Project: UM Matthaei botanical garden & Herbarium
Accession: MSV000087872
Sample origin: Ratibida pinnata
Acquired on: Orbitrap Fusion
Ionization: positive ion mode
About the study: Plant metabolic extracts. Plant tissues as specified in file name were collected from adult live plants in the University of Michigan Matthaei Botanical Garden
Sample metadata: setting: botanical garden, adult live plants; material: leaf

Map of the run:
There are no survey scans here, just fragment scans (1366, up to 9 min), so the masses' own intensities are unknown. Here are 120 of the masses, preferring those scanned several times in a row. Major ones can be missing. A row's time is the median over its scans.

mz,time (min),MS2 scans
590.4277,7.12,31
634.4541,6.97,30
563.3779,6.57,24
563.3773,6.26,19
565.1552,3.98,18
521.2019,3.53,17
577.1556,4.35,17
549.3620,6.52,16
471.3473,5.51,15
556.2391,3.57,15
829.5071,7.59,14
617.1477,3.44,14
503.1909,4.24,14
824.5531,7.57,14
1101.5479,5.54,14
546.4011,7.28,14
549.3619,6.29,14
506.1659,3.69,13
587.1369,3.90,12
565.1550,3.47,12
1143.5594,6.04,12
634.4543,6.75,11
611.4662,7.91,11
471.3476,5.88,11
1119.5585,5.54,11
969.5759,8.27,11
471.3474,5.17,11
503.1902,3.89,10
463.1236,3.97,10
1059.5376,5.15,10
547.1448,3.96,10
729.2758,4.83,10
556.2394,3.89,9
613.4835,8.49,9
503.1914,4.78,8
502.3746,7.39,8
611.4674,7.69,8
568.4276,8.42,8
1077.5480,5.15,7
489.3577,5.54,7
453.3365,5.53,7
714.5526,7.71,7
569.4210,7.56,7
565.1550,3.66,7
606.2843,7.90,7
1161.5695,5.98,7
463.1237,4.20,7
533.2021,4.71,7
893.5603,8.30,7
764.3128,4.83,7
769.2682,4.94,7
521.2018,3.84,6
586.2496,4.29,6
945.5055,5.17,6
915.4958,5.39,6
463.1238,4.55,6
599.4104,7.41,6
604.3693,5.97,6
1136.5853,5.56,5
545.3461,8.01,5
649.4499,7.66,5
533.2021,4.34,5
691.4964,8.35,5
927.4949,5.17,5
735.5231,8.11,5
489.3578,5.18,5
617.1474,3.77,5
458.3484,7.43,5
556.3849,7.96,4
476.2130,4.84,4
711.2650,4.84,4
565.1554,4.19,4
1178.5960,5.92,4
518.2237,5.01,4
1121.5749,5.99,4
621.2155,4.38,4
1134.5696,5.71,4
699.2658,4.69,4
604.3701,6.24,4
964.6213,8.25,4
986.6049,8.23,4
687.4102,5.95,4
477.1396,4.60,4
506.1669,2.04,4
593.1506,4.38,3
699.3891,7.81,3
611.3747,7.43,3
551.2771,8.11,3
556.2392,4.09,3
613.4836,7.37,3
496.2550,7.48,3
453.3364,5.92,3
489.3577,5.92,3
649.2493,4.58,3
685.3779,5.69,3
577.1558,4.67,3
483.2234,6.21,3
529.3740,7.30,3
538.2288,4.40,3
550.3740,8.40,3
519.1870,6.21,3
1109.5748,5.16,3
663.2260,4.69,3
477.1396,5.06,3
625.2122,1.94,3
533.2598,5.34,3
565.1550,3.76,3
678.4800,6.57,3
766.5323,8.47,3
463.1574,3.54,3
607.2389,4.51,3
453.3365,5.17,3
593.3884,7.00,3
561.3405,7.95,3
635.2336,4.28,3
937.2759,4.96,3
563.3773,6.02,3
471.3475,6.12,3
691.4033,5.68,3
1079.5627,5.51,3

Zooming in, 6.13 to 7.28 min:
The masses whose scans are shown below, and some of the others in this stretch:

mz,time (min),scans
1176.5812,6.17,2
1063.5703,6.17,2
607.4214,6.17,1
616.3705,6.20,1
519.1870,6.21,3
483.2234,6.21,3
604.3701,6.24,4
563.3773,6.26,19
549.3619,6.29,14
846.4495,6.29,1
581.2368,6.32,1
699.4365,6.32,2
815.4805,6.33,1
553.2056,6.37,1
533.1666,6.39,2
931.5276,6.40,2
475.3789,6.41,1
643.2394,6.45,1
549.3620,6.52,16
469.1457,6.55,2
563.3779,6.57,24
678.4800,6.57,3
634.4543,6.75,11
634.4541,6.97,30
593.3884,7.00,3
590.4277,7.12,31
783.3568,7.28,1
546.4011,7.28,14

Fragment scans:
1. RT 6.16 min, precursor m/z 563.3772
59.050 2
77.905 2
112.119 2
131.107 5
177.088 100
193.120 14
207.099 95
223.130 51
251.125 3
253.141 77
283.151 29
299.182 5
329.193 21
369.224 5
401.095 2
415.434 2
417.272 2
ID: Candidate ion formulas, none certain: C27H56NaO10+ 0.55. Top candidate: [M+Na]+ of C27H56O10. Under C27H56NaO10+: assigned ions: 329.193 C15H30NaO6+, 299.182 C14H28NaO5+, 131.107 C7H15O2+. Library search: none.

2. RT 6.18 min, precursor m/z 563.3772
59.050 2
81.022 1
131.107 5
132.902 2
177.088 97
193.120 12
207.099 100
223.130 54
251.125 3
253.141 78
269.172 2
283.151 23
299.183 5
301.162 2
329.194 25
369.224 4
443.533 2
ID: Candidate ion formulas, none certain: C27H56NaO10+ 0.62. Top candidate: [M+Na]+ of C27H56O10. Under C27H56NaO10+: fragment formulas: 329.194 C15H30NaO6+, 299.183 C14H28NaO5+, 131.107 C7H15O2+. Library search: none.

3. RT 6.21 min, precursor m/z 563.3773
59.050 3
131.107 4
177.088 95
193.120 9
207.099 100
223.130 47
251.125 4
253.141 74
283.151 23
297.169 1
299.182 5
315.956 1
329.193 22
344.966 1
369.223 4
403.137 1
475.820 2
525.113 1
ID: Candidate ion formulas, none certain: C27H56NaO10+ 0.21. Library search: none.

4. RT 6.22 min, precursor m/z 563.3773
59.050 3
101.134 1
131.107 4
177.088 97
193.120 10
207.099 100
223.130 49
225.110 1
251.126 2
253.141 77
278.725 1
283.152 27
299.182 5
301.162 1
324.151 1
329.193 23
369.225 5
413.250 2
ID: Candidate ion formulas, none certain: C27H56NaO10+ 0.21. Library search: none.

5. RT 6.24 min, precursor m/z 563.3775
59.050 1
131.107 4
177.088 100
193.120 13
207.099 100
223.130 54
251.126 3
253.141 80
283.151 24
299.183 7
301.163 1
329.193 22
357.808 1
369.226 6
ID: Candidate ion formulas, none certain: C27H56NaO10+ 0.30. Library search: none.

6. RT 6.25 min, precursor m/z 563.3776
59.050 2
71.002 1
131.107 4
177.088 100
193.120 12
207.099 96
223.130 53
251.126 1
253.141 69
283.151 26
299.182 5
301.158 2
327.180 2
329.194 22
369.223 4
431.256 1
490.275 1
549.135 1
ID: Candidate ion formulas, none certain: C27H56NaO10+ 0.12. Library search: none.

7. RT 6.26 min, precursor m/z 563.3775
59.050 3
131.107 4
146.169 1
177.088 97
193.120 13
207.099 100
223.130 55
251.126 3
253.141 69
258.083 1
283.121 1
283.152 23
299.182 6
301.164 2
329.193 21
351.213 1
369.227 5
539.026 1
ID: Candidate ion formulas, none certain: C27H56NaO10+ 0.15. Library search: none.

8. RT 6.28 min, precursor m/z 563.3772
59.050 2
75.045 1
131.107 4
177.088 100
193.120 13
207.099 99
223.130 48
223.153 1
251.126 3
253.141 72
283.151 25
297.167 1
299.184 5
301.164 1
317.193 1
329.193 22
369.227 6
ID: Candidate ion formulas, none certain: C27H56NaO10+ 0.55. Top candidate: [M+Na]+ of C27H56O10. Under C27H56NaO10+: peaks explained: 329.193 C15H30NaO6+, 299.184 C14H28NaO5+, 131.107 C7H15O2+. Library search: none.

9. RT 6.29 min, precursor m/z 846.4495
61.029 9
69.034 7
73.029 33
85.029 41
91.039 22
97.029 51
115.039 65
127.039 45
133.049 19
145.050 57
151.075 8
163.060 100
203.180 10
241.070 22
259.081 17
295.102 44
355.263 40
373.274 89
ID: Likely formula C41H64O17 ([M+NH4]+, ion C41H68NO17+). This scan alone may not settle the call. Estimated probability 0.81.
Peak formulas, by exact mass: 61.029: C2H5O2+; 69.034: C4H5O+; 73.029: C3H5O2+; 85.029: C4H5O2+; 91.039: C3H7O3+; 97.029: C5H5O2+; 115.039: C5H7O3+; 127.039: C6H7O3+; 133.049: C5H9O4+; 145.050: C6H9O4+; 151.075: C9H11O2+; 163.060: C6H11O5+; 203.180: C15H23+; 241.070: C11H13O6+; 259.081: C11H15O7+; 295.102: C11H19O9+; 355.263: C24H35O2+; 373.274: C24H37O3+

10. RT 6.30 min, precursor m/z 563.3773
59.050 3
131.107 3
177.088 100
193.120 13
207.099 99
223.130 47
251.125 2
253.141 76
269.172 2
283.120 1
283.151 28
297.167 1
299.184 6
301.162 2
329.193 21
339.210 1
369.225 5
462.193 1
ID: Candidate ion formulas, none certain: C27H56NaO10+ 0.34. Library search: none.

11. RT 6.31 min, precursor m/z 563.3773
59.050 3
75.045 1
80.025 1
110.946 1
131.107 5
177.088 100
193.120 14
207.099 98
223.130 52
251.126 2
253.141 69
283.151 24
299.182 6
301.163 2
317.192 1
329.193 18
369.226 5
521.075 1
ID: Candidate ion formulas, none certain: C27H56NaO10+ 0.56. Top candidate: [M+Na]+ of C27H56O10. Under C27H56NaO10+: assigned ions: 329.193 C15H30NaO6+, 299.182 C14H28NaO5+, 131.107 C7H15O2+. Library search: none.

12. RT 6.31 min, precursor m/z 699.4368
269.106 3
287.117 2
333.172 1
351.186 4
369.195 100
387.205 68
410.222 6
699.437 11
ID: Candidate ion formulas, none certain: C43H59N2O6+ 0.12. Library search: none.

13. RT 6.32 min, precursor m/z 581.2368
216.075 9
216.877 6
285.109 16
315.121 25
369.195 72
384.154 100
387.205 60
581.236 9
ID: Tentative composition C30H38NaO10+. Another ion of the same compound would help confirm this.

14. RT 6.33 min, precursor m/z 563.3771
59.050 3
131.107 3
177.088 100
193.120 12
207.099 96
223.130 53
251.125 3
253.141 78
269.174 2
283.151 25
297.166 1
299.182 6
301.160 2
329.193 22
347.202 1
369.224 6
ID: Candidate ion formulas, none certain: C27H56NaO10+ 0.67. Top candidate: [M+Na]+ of C27H56O10. Under C27H56NaO10+: fragments: 329.193 C15H30NaO6+, 299.182 C14H28NaO5+. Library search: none.

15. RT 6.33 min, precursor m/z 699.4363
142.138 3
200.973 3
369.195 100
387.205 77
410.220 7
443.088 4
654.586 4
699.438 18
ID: Candidate ion formulas, none certain: C39H65NaO7P+ 0.11. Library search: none.

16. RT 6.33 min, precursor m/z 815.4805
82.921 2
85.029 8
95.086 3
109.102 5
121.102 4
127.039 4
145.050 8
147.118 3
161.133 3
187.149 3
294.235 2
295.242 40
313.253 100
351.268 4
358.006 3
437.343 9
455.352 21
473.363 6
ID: Likely formula C42H70O15 ([M+H]+, ion C42H71O15+). Estimated probability 0.85.
Peak formulas, by exact mass: 85.029: C4H5O2+; 109.102: C8H13+; 121.102: C9H13+; 127.039: C6H7O3+; 145.050: C6H9O4+; 295.242: C22H31+; 313.253: C22H33O+; 437.343: C30H45O2+; 455.352: C30H47O3+; 473.363: C30H49O4+

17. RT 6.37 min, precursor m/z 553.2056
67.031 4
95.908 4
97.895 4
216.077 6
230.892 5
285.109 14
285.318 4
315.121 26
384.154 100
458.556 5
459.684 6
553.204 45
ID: Candidate ion formulas, none certain: C23H38O13P+ 0.13. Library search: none.

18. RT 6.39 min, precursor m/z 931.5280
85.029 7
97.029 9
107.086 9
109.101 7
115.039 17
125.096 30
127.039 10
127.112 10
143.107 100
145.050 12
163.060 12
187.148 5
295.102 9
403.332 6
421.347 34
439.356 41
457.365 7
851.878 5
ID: Likely formula C47H78O18 ([M+H]+, ion C47H79O18+). Estimated probability 0.93.
Peak formulas, by exact mass: 85.029: C4H5O2+; 97.029: C5H5O2+; 107.086: C8H11+; 109.101: C8H13+; 115.039: C5H7O3+; 125.096: C8H13O+; 127.039: C6H7O3+; 127.112: C8H15O+; 143.107: C8H15O2+; 145.050: C6H9O4+; 163.060: C6H11O5+; 187.148: C14H19+; 295.102: C11H19O9+; 421.347: C30H45O+; 439.356: C30H47O2+

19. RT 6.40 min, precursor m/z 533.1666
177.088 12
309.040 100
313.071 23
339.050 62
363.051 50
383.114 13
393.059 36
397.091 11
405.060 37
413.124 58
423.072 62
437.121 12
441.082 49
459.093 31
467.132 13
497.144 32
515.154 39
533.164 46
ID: Level 4: C20H21FN10O7 | [M+H]+.
Peak formulas, by exact mass: 177.088: C7H9N6+; 363.051: C15H10FN3O7+•; 405.060: C15H10FN6O7+ (loss of C5H12N4); 413.124: C16H14FN10O3+ (loss of C4H8O4); 423.072: C18H10FN7O5+•; 437.121: C17H18FN6O7+ (loss of C3H4N4); 441.082: C18H12FN7O6+•; 459.093: C16H12FN10O6+ (loss of C4H10O); 467.132: C19H16FN10O4+; 497.144: C20H18FN10O5+ (loss of 2 H2O); 515.154: C20H20FN10O6+ (loss of H2O); 533.164: precursor

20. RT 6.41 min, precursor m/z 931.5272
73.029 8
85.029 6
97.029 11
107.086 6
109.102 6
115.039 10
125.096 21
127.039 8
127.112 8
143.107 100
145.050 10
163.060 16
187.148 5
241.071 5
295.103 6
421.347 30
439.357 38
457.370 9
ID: Tentatively CC(C)(OC1OC(CO)C(O)C(O)C1O)C1CCC(C)(C2C(O)CC3(C)C4CCC5C(C)(C)C(OC6OCC(O)C(O)C6OC6OC(CO)C(O)C(O)C6O)CCC56CC46CCC23C)O1 or a related isomer (C47H78O18, [M+H]+). Estimated probability 0.50.
Peak formulas, by exact mass: 73.029: C3H5O2+; 85.029: C4H5O2+; 97.029: C5H5O2+; 107.086: C8H11+; 109.102: C8H13+; 115.039: C5H7O3+; 125.096: C8H13O+; 127.039: C6H7O3+; 127.112: C8H15O+; 143.107: C8H15O2+; 145.050: C6H9O4+; 163.060: C6H11O5+; 187.148: C14H19+; 241.071: C11H13O6+; 295.103: C11H19O9+; 421.347: C30H45O+; 439.357: C30H47O2+

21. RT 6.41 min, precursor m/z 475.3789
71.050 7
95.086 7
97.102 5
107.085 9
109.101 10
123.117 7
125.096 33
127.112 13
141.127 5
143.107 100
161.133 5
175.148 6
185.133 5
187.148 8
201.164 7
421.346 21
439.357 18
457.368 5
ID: Level 3: related to the [M+H]+ ion of Cycloastragenol, CC(C)(O)C1CCC(C)(C2C(O)CC3(C)C4CC(O)C5C(C)(C)C(O)CCC56CC46CCC23C)O1, with -O (-15.9949 Da). So [M+H]+ of C30H50O4. Most simply one oxygen fewer (a deoxy form), position undetermined. The scaffold is a hypothesis.
Peak formulas, by exact mass: 71.050: C4H7O+; 95.086: C7H11+; 97.102: C7H13+; 107.085: C8H11+; 109.101: C8H13+; 123.117: C9H15+; 125.096: C8H13O+; 127.112: C8H15O+; 141.127: C9H17O+; 143.107: C8H15O2+; 175.148: C13H19+; 185.133: C14H17+; 187.148: C14H19+; 201.164: C15H21+; 421.346: C30H45O+ (loss of 3 H2O); 439.357: C30H47O2+ (loss of 2 H2O)

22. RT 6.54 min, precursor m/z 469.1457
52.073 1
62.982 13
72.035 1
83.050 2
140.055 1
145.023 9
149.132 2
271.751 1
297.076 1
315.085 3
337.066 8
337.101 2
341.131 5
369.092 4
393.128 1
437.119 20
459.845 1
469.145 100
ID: Precursor loses CH4O to 437.119. Small ions: 149.132 C11H17+, 83.050 C5H7O+. Formula: undetermined. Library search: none.

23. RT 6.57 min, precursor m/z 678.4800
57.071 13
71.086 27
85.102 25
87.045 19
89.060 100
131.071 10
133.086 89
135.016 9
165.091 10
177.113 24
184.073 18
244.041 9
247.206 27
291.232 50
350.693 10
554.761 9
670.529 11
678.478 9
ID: Likely formula C35H64O11 ([M+NH4]+, ion C35H68NO11+). Estimated probability 0.95. Likely class: Phenol ethers.
Structure candidates for C35H64O11 [M+NH4]+, most likely first: 0.29 CCCCCCCCCc1ccc(OCCOCCOCCOCCOCCOCCOCCOCCOCCOCCO)cc1; 0.14 CCCCCCC(C)(C)c1ccc(OCCOCCOCCOCCOCCOCCOCCOCCOCCOCCO)cc1; 0.06 CC(C)C(C)CC(C)(C)c1ccc(OCCOCCOCCOCCOCCOCCOCCOCCOCCOCCO)cc1; 0.03 CC(C)CCCCCCc1ccc(OCCOCCOCCOCCOCCOCCOCCOCCOCCOCCO)cc1; 0.48 something else
Peak formulas, by exact mass: 57.071: C4H9+; 71.086: C5H11+; 85.102: C6H13+; 87.045: C4H7O2+; 89.060: C4H9O2+; 131.071: C6H11O3+; 133.086: C6H13O3+; 165.091: C10H13O2+; 177.113: C8H17O4+; 247.206: C17H27O+; 291.232: C19H31O2+; 678.478: precursor

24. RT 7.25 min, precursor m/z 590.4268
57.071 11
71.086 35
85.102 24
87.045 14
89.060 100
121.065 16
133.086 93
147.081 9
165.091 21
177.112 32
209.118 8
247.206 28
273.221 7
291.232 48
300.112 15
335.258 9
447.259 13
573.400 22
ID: Tentatively CCCCCCCCCc1ccc(OCCOCCOCCOCCOCCOCCOCCOCCO)cc1 or a related isomer (C31H56O9, [M+NH4]+). Estimated probability 0.52. Likely class: Phenol ethers.
Structure candidates for C31H56O9 [M+NH4]+, most likely first: 0.30 CCCCCCCCCc1ccc(OCCOCCOCCOCCOCCOCCOCCOCCO)cc1; 0.20 CCCCCCC(C)(C)c1ccc(OCCOCCOCCOCCOCCOCCOCCOCCO)cc1; 0.50 something else
Peak formulas, by exact mass: 57.071: C4H9+; 71.086: C5H11+; 85.102: C6H13+; 87.045: C4H7O2+; 121.065: C8H9O+; 147.081: C10H11O+; 165.091: C10H13O2+; 209.118: C12H17O3+; 247.206: C17H27O+; 273.221: C19H29O+; 291.232: C19H31O2+; 447.259: C22H39O9+ (loss of C9H21N); 573.400: C31H57O9+ (loss of NH3)

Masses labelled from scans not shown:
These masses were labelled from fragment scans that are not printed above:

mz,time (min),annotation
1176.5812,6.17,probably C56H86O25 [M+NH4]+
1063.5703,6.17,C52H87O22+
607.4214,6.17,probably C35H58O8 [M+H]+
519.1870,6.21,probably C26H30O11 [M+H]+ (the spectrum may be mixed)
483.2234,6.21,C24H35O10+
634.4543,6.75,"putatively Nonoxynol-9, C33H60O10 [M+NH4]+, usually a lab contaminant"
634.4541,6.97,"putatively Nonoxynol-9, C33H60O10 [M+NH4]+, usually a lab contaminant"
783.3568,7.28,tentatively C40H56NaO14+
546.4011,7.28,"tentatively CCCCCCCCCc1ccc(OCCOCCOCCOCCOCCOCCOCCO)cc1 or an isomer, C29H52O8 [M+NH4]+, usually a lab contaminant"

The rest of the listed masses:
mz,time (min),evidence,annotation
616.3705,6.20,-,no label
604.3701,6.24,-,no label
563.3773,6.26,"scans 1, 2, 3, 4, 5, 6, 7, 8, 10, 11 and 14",no label
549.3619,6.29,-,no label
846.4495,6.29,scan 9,probably C41H64O17 [M+NH4]+
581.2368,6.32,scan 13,tentatively C30H38NaO10+
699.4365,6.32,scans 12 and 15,no label
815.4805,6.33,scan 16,probably C42H70O15 [M+H]+
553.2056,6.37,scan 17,no label
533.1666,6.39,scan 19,probably C20H21FN10O7 [M+H]+
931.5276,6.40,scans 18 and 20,"tentatively CC(C)(OC1OC(CO)C(O)C(O)C1O)C1CCC(C)(C2C(O)CC3(C)C4CCC5C(C)(C)C(OC6OCC(O)C(O)C6OC6OC(CO)C(O)C(O)C6O)CCC56CC46CCC23C)O1 or an isomer, C47H78O18 [M+H]+"
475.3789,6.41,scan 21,probably C30H50O4 [M+H]+
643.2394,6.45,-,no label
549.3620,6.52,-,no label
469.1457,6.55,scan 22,no label
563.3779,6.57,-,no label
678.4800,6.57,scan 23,probably C35H64O11 [M+NH4]+
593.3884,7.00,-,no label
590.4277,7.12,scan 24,"tentatively CCCCCCCCCc1ccc(OCCOCCOCCOCCOCCOCCOCCOCCO)cc1 or an isomer, C31H56O9 [M+NH4]+, usually a lab contaminant"